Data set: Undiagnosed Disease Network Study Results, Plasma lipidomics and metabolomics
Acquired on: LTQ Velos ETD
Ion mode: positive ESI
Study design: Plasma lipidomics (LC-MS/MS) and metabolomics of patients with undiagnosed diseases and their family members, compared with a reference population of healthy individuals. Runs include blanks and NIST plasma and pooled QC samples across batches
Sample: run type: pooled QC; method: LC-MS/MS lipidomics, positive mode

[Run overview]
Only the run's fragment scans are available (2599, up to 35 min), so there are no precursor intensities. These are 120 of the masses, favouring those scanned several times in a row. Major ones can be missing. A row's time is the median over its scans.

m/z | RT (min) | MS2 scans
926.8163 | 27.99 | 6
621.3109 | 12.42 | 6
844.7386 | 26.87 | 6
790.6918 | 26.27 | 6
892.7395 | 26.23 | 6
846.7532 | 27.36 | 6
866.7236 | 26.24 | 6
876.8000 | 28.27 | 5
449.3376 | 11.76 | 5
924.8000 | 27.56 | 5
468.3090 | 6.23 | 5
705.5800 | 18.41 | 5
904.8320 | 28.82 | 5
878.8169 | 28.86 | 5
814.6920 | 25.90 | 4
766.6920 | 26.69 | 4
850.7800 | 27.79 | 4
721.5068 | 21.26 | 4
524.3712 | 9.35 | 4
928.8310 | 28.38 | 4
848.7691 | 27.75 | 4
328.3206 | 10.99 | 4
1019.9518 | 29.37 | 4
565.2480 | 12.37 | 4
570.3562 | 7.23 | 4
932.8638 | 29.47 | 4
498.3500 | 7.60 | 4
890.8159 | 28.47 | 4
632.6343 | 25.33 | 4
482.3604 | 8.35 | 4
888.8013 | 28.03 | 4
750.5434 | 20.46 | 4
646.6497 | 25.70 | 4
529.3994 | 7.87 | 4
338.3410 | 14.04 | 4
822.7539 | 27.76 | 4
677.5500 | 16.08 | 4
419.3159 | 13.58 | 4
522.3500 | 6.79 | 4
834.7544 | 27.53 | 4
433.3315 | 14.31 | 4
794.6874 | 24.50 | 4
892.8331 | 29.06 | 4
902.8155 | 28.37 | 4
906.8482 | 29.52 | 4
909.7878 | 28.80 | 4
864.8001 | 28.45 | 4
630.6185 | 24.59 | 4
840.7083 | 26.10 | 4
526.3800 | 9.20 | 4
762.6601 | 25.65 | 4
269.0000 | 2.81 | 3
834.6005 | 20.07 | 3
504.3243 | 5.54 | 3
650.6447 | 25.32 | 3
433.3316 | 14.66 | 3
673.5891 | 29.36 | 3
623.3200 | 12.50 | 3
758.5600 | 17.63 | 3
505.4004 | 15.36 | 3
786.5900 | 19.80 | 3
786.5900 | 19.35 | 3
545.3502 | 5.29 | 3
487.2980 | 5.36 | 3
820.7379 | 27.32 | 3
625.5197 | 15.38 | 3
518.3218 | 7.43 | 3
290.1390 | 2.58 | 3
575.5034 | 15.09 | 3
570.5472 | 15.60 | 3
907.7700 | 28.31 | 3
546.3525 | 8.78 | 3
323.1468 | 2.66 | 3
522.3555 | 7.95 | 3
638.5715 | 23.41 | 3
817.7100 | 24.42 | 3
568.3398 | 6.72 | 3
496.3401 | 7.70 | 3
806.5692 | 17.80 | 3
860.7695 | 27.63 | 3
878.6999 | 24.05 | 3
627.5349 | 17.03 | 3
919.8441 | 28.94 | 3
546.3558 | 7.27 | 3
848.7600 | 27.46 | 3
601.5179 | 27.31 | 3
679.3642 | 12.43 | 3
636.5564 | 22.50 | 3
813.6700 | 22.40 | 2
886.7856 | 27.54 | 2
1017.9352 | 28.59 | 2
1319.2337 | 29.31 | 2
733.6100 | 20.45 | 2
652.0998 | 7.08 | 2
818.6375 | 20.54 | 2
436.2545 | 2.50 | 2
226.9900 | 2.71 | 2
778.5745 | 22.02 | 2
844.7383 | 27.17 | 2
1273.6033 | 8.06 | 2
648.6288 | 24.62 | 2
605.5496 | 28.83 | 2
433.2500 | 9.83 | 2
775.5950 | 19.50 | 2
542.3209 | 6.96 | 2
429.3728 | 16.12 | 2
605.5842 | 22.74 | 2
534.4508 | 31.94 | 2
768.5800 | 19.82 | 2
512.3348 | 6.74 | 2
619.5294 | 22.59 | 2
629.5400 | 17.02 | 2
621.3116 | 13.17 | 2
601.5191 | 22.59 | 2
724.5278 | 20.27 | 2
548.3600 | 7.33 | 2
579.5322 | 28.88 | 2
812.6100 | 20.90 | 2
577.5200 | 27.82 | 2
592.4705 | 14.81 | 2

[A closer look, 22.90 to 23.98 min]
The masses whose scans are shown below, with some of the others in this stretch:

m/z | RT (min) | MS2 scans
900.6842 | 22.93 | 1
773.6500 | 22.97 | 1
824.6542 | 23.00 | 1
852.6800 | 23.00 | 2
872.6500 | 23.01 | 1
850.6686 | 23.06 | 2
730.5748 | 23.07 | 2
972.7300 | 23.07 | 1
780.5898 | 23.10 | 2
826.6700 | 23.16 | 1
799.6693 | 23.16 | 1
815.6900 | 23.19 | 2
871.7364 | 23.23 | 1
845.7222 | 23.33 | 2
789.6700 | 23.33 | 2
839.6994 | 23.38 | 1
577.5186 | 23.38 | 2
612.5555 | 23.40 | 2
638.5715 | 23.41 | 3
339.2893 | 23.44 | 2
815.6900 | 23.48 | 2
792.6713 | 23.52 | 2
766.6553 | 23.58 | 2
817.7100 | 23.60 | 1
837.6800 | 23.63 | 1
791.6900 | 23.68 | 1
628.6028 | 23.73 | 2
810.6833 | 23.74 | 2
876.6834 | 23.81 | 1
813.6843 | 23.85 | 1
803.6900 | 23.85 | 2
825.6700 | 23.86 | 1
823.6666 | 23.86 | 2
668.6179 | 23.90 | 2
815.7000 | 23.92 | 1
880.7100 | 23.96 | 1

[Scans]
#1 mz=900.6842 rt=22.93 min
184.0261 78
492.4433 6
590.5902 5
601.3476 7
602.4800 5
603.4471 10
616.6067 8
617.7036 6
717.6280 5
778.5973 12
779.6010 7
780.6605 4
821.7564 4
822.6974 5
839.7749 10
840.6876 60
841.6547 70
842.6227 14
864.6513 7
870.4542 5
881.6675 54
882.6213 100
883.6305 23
Tentative composition C54H95NO7P+. A better scan would help confirm this.

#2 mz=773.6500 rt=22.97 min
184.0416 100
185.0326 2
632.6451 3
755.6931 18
Tentative composition C44H90N2O6P+. A better scan would help confirm this. Much of the strong signal is not assigned to this ion.

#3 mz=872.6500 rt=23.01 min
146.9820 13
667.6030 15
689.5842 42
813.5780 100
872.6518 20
Likely formula C50H92NO7P ([M+Na]+, ion C50H92NNaO7P+). Estimated probability 0.97. Class: Glycerophospholipids.
Assigned peaks: 146.9820 = C2H5NaO4P+; 813.5780 = C47H83NaO7P+ (loss of C3H9N); 872.6518 = precursor

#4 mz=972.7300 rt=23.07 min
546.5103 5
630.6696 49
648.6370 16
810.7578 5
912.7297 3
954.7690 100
Tentative composition C54H102NO13+. A better scan would help confirm this.

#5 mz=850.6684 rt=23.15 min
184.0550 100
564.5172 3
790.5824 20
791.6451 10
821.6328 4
Elutes with scan 3, and together they fit one molecule, C50H92NO7P, as [M+Na]+ there and [M+H]+ here. The ion is then C50H93NO7P+.

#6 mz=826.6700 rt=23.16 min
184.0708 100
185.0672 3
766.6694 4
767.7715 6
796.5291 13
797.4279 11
Tentative composition C48H93NO7P+.

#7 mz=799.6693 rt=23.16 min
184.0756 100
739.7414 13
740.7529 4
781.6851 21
Likely formula C46H91N2O6P ([M+H]+, ion C46H92N2O6P+). Estimated probability 0.91.
Assigned peaks: 184.0756 = C12H10NO+

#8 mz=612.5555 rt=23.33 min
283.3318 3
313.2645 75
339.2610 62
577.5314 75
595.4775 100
Ion formula C37H74NO5+; adduct and structure open. A better scan would help confirm this. Much of the strong signal is not assigned to this ion.

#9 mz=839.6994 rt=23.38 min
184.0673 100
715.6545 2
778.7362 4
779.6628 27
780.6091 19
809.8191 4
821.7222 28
Tentative composition C49H96N2O6P+. A better scan would help confirm this.

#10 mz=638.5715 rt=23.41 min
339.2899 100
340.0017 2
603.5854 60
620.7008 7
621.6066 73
Likely formula C39H72O5 ([M+NH4]+, ion C39H76NO5+). Much of the strong signal is not assigned to this ion.

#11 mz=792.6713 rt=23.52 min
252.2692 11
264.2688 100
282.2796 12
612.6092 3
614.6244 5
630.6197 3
Probably HexCer 42:2;O2, C48H91NO8, as [M+H-H2O]+. Estimated probability 0.82.
Assigned peaks: 252.2692 = C17H34N+; 264.2688 = C18H34N+; 282.2796 = C18H36NO+; 614.6244 = C42H80NO+

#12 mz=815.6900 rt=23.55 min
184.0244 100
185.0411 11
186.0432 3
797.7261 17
Tentative composition C47H94N2O6P+. What was isolated is the M+2 isotope of that ion.

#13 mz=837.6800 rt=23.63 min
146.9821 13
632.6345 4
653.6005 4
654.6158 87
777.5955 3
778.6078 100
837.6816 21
Probably SM 42:1;O2, C47H95N2O6P, as [M+Na]+. Estimated probability 0.87.
Assigned peaks: 146.9821 = C2H5NaO4P+; 778.6078 = C44H86NNaO6P+ (loss of C3H9N); 837.6816 = precursor

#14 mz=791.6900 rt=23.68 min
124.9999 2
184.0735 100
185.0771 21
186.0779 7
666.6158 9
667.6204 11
A weak lead: PE-Cer 43:0;O2, C45H93N2O6P, [M+H]+. What was isolated is the M+2 isotope of that ion. Estimated probability 0.55.

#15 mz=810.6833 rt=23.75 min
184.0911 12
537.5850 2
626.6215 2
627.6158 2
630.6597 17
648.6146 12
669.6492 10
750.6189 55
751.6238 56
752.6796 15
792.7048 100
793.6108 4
Tentative composition C48H92NO8+. A better scan would help confirm this. Much of the strong signal is not assigned to this ion.

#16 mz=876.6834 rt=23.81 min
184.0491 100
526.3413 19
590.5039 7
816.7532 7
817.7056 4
Tentative composition C52H95NO7P+. A better scan would help confirm this. Estimated probability 0.75.
Assigned peaks: 526.3413 = C29H51O6P+•

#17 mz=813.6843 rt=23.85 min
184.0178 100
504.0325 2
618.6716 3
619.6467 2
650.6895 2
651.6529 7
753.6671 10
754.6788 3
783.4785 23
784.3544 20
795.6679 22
Tentative composition C47H94N2O6P+. A better scan would help confirm this.

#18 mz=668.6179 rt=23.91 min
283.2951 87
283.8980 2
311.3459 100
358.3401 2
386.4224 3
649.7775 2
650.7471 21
Tentative composition C41H82NO5+. A better scan would help confirm this. Much of the strong signal is not assigned to this ion.

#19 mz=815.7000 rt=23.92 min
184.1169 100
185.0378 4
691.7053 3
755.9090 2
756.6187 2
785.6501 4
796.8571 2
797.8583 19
Tentative composition C47H96N2O6P+. A better scan would help confirm this. Much of the strong signal is not assigned to this ion.

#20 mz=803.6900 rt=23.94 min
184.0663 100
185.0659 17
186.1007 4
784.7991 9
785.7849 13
Tentative composition C46H94N2O6P+. What was isolated is the M+2 isotope of that ion.

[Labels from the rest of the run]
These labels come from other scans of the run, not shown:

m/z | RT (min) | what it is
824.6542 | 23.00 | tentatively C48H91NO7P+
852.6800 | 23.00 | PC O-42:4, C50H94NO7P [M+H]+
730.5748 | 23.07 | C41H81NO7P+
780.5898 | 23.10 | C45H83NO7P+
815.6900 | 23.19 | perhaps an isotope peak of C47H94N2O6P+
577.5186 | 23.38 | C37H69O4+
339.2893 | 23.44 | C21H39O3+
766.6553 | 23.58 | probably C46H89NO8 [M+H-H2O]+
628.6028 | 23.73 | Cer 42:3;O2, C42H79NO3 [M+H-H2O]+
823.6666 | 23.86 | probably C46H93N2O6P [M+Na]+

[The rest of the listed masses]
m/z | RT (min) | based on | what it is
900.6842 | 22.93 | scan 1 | tentatively C54H95NO7P+
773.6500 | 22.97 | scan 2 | tentatively C44H90N2O6P+ (the spectrum may be mixed)
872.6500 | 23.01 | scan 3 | probably C50H92NO7P [M+Na]+
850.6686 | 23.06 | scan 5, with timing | probably [M+H]+ of the molecule that gives 872.6500 (C50H92NO7P)
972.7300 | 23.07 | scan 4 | tentatively C54H102NO13+
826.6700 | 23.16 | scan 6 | tentatively C48H93NO7P+
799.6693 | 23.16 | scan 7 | probably C46H91N2O6P [M+H]+
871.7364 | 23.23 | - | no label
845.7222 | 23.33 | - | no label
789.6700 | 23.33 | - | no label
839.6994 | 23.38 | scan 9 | tentatively C49H96N2O6P+
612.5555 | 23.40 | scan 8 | probably C37H74NO5+ (the spectrum may be mixed)
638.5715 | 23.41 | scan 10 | probably C39H72O5 [M+NH4]+ (the spectrum may be mixed)
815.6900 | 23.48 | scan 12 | perhaps an isotope peak of C47H94N2O6P+
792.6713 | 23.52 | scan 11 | likely HexCer 42:2;O2, C48H91NO8 [M+H-H2O]+
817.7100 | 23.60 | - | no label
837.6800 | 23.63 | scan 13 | likely SM 42:1;O2, C47H95N2O6P [M+Na]+
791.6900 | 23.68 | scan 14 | perhaps an isotope peak of C45H94N2O6P+
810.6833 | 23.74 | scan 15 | tentatively C48H92NO8+ (the spectrum may be mixed)
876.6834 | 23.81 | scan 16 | tentatively C52H95NO7P+
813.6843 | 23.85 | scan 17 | tentatively C47H94N2O6P+
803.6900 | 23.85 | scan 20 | perhaps an isotope peak of C46H94N2O6P+
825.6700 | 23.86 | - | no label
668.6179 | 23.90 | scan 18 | tentatively C41H82NO5+ (the spectrum may be mixed)
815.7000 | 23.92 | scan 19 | tentatively C47H96N2O6P+ (the spectrum may be mixed)
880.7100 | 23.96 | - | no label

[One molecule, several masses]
- At 23.01 min, 2 masses probably come from one molecule, C50H92NO7P: 872.6500 [M+Na]+ and 850.6686 [M+H]+.